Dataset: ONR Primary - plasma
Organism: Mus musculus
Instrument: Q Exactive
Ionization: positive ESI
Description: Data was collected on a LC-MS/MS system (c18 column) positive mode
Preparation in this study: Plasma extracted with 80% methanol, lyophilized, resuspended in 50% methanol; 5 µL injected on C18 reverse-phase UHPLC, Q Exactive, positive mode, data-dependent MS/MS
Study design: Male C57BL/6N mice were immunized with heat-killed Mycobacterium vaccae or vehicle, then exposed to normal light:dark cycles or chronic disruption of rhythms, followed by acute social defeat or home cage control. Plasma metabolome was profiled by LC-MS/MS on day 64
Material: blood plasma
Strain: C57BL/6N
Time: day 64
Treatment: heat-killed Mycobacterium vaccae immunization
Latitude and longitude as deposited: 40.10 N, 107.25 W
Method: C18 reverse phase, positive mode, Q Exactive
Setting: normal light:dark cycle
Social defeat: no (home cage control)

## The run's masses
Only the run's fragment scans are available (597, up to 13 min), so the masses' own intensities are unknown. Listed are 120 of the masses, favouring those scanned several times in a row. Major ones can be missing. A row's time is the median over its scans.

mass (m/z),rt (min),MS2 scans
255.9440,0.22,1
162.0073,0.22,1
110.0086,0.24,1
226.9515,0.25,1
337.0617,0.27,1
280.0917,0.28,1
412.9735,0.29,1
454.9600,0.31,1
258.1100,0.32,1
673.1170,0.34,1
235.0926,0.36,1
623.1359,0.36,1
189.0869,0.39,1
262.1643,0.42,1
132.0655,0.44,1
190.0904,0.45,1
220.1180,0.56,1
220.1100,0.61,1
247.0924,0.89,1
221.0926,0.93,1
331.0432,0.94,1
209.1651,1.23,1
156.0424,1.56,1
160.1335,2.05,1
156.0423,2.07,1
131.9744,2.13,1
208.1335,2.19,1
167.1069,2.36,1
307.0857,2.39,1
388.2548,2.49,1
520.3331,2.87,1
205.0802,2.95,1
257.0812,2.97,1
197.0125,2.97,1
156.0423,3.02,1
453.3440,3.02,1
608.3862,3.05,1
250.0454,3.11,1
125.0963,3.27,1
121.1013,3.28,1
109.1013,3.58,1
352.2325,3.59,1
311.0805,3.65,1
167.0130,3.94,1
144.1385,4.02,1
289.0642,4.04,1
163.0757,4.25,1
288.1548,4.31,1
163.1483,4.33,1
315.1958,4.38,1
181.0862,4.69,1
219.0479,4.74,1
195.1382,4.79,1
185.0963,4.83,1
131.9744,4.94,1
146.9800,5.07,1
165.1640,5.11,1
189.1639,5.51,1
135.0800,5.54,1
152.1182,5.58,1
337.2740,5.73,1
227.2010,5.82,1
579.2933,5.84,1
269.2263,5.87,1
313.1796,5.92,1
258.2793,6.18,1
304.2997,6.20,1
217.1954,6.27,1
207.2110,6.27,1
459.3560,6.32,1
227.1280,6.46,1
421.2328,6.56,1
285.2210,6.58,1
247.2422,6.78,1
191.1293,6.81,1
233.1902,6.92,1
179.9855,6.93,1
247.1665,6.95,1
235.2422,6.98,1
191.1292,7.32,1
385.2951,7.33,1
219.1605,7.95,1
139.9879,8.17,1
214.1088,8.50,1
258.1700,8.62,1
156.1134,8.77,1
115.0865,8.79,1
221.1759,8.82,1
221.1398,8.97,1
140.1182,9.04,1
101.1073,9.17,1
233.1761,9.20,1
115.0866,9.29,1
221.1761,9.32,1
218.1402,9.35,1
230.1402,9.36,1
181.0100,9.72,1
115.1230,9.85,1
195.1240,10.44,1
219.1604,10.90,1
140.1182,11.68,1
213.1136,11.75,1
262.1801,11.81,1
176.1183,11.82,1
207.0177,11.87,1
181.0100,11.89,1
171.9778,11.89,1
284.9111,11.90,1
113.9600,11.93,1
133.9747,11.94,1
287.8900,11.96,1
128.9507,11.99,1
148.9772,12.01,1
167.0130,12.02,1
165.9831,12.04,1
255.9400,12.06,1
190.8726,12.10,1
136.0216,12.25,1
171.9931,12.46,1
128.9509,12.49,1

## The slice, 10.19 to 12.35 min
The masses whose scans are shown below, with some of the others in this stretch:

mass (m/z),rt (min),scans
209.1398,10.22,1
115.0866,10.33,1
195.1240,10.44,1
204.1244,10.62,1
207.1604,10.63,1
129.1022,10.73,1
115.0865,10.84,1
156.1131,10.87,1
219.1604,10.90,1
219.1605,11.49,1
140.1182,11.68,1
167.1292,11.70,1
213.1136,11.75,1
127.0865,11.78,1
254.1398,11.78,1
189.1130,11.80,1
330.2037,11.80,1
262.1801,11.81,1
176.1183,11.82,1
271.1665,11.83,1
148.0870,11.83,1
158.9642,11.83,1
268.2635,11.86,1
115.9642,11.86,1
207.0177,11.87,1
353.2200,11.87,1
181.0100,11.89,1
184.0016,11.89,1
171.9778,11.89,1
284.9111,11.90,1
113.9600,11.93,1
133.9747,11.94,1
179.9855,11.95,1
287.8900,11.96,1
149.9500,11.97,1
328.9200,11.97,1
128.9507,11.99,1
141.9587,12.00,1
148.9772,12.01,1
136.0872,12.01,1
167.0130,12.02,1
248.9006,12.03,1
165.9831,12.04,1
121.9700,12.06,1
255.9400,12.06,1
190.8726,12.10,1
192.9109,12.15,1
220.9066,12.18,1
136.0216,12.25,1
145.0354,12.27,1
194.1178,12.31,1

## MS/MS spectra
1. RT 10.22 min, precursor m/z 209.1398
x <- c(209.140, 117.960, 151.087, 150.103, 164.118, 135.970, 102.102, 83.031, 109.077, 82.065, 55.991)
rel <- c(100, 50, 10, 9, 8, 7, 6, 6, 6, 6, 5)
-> Ion formula C10H17N4O+; adduct and structure open. This ion alone may not settle the call.

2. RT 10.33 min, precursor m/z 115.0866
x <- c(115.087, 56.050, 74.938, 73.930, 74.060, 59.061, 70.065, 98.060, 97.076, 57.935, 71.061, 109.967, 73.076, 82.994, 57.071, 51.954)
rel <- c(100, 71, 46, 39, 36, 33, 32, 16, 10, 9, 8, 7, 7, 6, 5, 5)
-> Ion formula C5H11N2O+; adduct and structure open. Estimated probability 1.00.
Peak formulas, by exact mass:
- 56.050 C3H6N+ (loss of C2H5NO)
- 57.071 C4H9+ (loss of CH2N2O)
- 59.061 C2H7N2+ (loss of C3H4O)
- 70.065 C4H8N+ (loss of CH3NO)
- 71.061 C3H7N2+ (loss of C2H4O)
- 73.076 C3H9N2+ (loss of C2H2O)
- 74.060 C3H8NO+ (loss of C2H3N)
- 97.076 C5H9N2+ (loss of H2O)
- 98.060 C5H8NO+ (loss of NH3)
- 115.087 precursor

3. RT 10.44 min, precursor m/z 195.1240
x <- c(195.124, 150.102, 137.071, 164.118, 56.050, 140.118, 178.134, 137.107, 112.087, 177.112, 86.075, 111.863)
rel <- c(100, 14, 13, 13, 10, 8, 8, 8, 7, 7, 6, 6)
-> Ion C9H15N4O+, likely [M+H]+ of C9H14N4O; structure open. Estimated probability 0.72.
Peak formulas, by exact mass:
- 56.050 C3H6N+ (loss of C6H9N3O)
- 112.087 C5H10N3+ (loss of C4H5NO)
- 137.071 C7H9N2O+ (loss of C2H6N2)
- 137.107 C8H13N2+ (loss of CH2N2O)
- 140.118 C7H14N3+ (loss of C2HNO)
- 150.102 C8H12N3+ (loss of CH3NO)
- 195.124 precursor
Chance of each structure for C9H14N4O [M+H]+:
- 9% Cc1cnc2n1CCC(N)C(=O)N2C
- 4% Cc1ncc2n1CCC(N)C(=O)N2C
- 4% Cc1ncn2c1N(C)C(=O)C(N)CC2
- 83% none of these

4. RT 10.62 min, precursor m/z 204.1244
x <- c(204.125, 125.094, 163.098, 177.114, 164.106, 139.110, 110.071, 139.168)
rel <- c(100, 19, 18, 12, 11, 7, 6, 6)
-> Best ion formula, uncertain: C10H14N5+. Estimated probability 0.83.
Peak formulas, by exact mass:
- 110.071 C5H8N3+ (loss of C5H6N2)
- 163.098 C8H11N4+ (loss of C2H3N)
- 164.106 C8H12N4+•
- 204.125 precursor

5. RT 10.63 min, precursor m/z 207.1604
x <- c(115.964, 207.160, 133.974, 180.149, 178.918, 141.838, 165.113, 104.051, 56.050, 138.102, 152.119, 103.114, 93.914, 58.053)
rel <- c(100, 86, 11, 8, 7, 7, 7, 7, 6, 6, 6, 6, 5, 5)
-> Small ions: 138.102 C7H12N3+, 56.050 C3H6N+. No confident formula. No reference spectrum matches.

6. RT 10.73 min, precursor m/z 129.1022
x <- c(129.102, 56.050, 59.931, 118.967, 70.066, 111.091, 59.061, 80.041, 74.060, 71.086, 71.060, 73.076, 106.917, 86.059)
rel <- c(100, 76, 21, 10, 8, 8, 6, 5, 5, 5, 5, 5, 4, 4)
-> Ion C6H13N2O+, likely [M+H]+ of C6H12N2O; structure open. Estimated probability 0.86.
Peak formulas, by exact mass:
- 56.050 C3H6N+ (loss of C3H7NO)
- 59.061 C2H7N2+ (loss of C4H6O)
- 70.066 C4H8N+ (loss of C2H5NO)
- 71.060 C3H7N2+ (loss of C3H6O)
- 71.086 C5H11+ (loss of CH2N2O)
- 73.076 C3H9N2+ (loss of C3H4O)
- 74.060 C3H8NO+ (loss of C3H5N)
- 86.059 C4H8NO+ (loss of C2H5N)
- 111.091 C6H11N2+ (loss of H2O)
- 129.102 precursor

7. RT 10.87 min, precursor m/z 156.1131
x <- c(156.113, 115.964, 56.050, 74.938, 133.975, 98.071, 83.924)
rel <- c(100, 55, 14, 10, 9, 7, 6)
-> Ion formula C7H14N3O+; adduct and structure open. This ion alone may not settle the call.

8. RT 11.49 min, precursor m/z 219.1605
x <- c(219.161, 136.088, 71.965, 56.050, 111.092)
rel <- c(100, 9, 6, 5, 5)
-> Ion C12H19N4+, likely [M+H]+ of C12H18N4; structure open. Estimated probability 0.76.
Peak formulas, by exact mass:
- 56.050 C3H6N+ (loss of C9H13N3)
- 111.092 C6H11N2+ (loss of C6H8N2)
- 136.088 C7H10N3+ (loss of C5H9N)
- 219.161 precursor

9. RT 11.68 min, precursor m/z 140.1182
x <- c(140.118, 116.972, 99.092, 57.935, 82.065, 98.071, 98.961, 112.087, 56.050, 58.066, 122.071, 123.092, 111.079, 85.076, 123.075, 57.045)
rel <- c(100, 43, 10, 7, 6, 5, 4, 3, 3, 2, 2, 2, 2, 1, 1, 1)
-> Best ion formula, uncertain: C7H14N3+.

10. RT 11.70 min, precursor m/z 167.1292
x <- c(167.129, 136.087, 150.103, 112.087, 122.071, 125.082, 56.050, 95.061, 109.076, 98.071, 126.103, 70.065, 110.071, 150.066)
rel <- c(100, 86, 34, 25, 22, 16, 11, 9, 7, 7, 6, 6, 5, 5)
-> Ion C8H15N4+, likely [M+H]+ of C8H14N4; structure open. Estimated probability 0.86.
Peak formulas, by exact mass:
- 56.050 C3H6N+ (loss of C5H9N3)
- 70.065 C4H8N+ (loss of C4H7N3)
- 95.061 C5H7N2+ (loss of C3H8N2)
- 98.071 C4H8N3+ (loss of C4H7N)
- 109.076 C6H9N2+ (loss of C2H6N2)
- 110.071 C5H8N3+ (loss of C3H7N)
- 112.087 C5H10N3+ (loss of C3H5N)
- 122.071 C6H8N3+ (loss of C2H7N)
- 125.082 C5H9N4+ (loss of C3H6)
- 126.103 C6H12N3+ (loss of C2H3N)
- 136.087 C7H10N3+ (loss of CH5N)
- 150.103 C8H12N3+ (loss of NH3)
- 167.129 precursor

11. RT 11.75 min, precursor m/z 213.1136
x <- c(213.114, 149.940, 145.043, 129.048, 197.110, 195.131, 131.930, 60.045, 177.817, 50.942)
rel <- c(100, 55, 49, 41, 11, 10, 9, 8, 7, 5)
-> Reads as inorganic or metal-containing ion. This scan alone may not settle the call. Estimated probability 0.78.

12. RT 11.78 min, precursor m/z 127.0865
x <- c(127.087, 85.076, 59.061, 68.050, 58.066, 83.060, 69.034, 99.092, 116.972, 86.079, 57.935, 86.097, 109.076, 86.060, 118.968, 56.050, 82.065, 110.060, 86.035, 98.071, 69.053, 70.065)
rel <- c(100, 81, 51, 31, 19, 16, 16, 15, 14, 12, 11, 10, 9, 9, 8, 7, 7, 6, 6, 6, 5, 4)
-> Ion C6H11N2O+, likely [M+H]+ of C6H10N2O; structure open. Estimated probability 0.89.
Peak formulas, by exact mass:
- 56.050 C3H6N+ (loss of C3H5NO)
- 58.066 C3H8N+ (loss of C3H3NO)
- 59.061 C2H7N2+ (loss of C4H4O)
- 68.050 C4H6N+ (loss of C2H5NO)
- 69.034 C4H5O+ (loss of C2H6N2)
- 70.065 C4H8N+ (loss of C2H3NO)
- 82.065 C5H8N+ (loss of CH3NO)
- 83.060 C4H7N2+ (loss of C2H4O)
- 85.076 C4H9N2+ (loss of C2H2O)
- 86.060 C4H8NO+ (loss of C2H3N)
- 99.092 C5H11N2+ (loss of CO)
- 109.076 C6H9N2+ (loss of H2O)
- 110.060 C6H8NO+ (loss of NH3)
- 127.087 precursor
Chance of each structure for C6H10N2O [M+H]+:
- 45% 2,4-dimethyl-4,5-dihydro-1H-pyrimidin-6-one, CC1=NC(C)CC(=O)N1
- 6% 2-methyl-1,4,5,6-tetrahydro-1,3-diazepin-7-one, CC1=NCCCC(=O)N1
- 49% none of these

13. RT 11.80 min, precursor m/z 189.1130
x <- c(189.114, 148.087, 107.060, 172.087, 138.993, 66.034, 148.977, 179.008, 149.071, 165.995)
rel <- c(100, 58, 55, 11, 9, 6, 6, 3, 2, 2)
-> Ion formula C10H13N4+; adduct and structure open. Estimated probability 0.99.
Peak formulas, by exact mass:
- 66.034 C4H4N+ (loss of C6H9N3)
- 107.060 C6H7N2+ (loss of C4H6N2)
- 148.087 C8H10N3+ (loss of C2H3N)
- 172.087 C10H10N3+ (loss of NH3)
- 189.114 precursor

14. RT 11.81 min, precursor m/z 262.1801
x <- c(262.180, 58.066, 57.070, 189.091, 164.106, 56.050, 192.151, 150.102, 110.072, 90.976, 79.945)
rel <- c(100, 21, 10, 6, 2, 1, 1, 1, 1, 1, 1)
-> Ion formula C16H24NO2+; adduct and structure open. Estimated probability 1.00.
Peak formulas, by exact mass:
- 56.050 C3H6N+
- 57.070 C4H9+
- 58.066 C3H8N+
- 189.091 C12H13O2+ (loss of C4H11N)
- 262.180 precursor

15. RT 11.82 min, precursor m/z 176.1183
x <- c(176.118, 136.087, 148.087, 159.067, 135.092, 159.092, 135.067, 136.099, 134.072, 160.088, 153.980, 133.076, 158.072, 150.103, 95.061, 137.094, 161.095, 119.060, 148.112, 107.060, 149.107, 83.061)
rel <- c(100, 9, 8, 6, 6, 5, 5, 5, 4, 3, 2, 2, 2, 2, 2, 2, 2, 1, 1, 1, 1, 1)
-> Ion formula C10H14N3+; adduct and structure open. Estimated probability 0.99.
Peak formulas, by exact mass:
- 83.061 C4H7N2+ (loss of C6H7N)
- 95.061 C5H7N2+ (loss of C5H7N)
- 107.060 C6H7N2+ (loss of C4H7N)
- 119.060 C7H7N2+ (loss of C3H7N)
- 133.076 C8H9N2+ (loss of C2H5N)
- 134.072 C7H8N3+ (loss of C3H6)
- 135.092 C8H11N2+ (loss of C2H3N)
- 136.087 C7H10N3+ (loss of C3H4)
- 136.099 C8H12N2+•
- 137.094 C7H11N3+•
- 148.087 C8H10N3+ (loss of C2H4)
- 149.107 C9H13N2+ (loss of HCN)
- 150.103 C8H12N3+ (loss of C2H2)
- 159.092 C10H11N2+ (loss of NH3)
- 160.088 C9H10N3+ (loss of CH4)
- 176.118 precursor

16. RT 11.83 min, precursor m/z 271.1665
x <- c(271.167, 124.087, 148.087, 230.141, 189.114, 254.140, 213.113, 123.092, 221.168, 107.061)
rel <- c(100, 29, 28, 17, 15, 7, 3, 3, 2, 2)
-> Best ion formula, uncertain: C14H19N6+. Estimated probability 0.58.
Peak formulas, by exact mass:
- 107.061 C6H7N2+ (loss of C8H12N4)
- 123.092 C7H11N2+ (loss of C7H8N4)
- 124.087 C6H10N3+ (loss of C8H9N3)
- 148.087 C8H10N3+ (loss of C6H9N3)
- 189.114 C10H13N4+ (loss of C4H6N2)
- 213.113 C12H13N4+ (loss of C2H6N2)
- 230.141 C12H16N5+ (loss of C2H3N)
- 254.140 C14H16N5+ (loss of NH3)
- 271.167 precursor

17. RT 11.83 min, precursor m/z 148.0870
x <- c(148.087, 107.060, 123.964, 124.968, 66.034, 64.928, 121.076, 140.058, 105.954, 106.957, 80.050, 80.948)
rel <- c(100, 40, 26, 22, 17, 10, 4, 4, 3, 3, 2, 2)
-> Ion formula C8H10N3+; adduct and structure open. Estimated probability 1.00.
Peak formulas, by exact mass:
- 66.034 C4H4N+ (loss of C4H6N2)
- 80.050 C5H6N+ (loss of C3H4N2)
- 107.060 C6H7N2+ (loss of C2H3N)
- 121.076 C7H9N2+ (loss of HCN)
- 148.087 precursor

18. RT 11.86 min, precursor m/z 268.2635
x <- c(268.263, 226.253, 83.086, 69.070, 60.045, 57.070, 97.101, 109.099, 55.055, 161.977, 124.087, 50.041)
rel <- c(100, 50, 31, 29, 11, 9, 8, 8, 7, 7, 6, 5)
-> Ion formula C17H34NO+; adduct and structure open. Estimated probability 1.00.
Peak formulas, by exact mass:
- 55.055 C4H7+
- 57.070 C4H9+
- 60.045 C2H6NO+
- 69.070 C5H9+ (loss of C12H25NO)
- 83.086 C6H11+ (loss of C11H23NO)
- 97.101 C7H13+ (loss of C10H21NO)
- 226.253 C15H32N+ (loss of C2H2O)
- 268.263 precursor

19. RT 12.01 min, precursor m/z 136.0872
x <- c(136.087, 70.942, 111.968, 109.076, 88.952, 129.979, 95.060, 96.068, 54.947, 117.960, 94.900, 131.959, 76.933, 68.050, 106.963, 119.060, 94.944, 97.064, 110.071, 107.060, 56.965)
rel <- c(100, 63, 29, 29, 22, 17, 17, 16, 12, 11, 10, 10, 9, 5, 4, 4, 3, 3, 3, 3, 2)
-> Ion formula C7H10N3+; adduct and structure open. This scan alone may not settle the call.

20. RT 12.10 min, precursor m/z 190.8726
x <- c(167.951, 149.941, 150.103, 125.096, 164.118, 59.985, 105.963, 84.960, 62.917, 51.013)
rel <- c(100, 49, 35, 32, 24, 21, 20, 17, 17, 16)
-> Reads as inorganic or metal-containing ion. Estimated probability 0.65.

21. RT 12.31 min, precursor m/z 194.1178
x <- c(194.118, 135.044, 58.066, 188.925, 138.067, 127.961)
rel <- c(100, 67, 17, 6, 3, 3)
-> Ion C11H16NO2+, likely [M+H]+ of C11H15NO2; structure open. Estimated probability 0.91.
Peak formulas, by exact mass:
- 58.066 C3H8N+ (loss of C8H8O2)
- 135.044 C8H7O2+ (loss of C3H9N)
- 194.118 precursor
Chance of each structure for C11H15NO2 [M+H]+:
- 13% 1,3-Benzodioxolylbutanamine, CCC(N)Cc1ccc2c(c1)OCO2
- 6% CNC(C)Cc1cccc(C(=O)O)c1 (in silico)
- 4% 3-[[ethyl(methyl)amino]methyl]benzoic acid, CCN(C)Cc1cccc(C(=O)O)c1
- 77% none of these

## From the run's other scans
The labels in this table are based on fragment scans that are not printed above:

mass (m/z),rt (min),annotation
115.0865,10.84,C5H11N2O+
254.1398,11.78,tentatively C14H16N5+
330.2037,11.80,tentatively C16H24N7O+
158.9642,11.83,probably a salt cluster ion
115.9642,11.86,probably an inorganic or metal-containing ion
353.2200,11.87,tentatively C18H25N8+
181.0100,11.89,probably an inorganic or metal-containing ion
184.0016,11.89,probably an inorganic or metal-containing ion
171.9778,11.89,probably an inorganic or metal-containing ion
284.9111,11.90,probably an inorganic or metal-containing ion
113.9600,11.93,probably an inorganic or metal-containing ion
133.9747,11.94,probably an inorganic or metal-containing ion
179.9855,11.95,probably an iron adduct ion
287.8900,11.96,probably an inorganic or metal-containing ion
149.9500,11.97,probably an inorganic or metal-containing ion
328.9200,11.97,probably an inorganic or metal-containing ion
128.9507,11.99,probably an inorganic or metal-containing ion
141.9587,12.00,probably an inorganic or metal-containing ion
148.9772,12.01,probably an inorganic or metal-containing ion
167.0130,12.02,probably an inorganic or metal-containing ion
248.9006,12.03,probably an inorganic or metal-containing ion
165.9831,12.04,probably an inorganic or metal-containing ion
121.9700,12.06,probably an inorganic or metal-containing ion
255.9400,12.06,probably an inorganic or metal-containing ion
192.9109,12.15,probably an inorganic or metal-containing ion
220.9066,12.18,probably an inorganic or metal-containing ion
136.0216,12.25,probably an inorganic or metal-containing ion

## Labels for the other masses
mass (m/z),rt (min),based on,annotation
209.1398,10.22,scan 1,probably C10H17N4O+
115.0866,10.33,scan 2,C5H11N2O+
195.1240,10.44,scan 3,probably C9H14N4O [M+H]+
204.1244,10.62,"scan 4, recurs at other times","tentatively C10H14N5+ (perhaps background, or a peak's tail)"
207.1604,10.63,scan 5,unlabelled
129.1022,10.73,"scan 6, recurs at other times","probably C6H12N2O [M+H]+ (perhaps background, or a peak's tail)"
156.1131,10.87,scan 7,probably C7H14N3O+
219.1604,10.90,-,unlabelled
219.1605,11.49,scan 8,probably C12H18N4 [M+H]+
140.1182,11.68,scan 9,tentatively C7H14N3+
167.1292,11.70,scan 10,probably C8H14N4 [M+H]+
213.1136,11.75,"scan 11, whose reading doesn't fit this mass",unlabelled
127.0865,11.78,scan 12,probably C6H10N2O [M+H]+
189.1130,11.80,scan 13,C10H13N4+
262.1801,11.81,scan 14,C16H24NO2+
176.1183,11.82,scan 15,C10H14N3+
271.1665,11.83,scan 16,tentatively C14H19N6+
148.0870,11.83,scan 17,C8H10N3+
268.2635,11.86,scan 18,C17H34NO+
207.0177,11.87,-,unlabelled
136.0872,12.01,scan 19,probably C7H10N3+
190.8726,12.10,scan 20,probably an inorganic or metal-containing ion
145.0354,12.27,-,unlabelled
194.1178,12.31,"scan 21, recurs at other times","probably C11H15NO2 [M+H]+ (perhaps background, or a peak's tail)"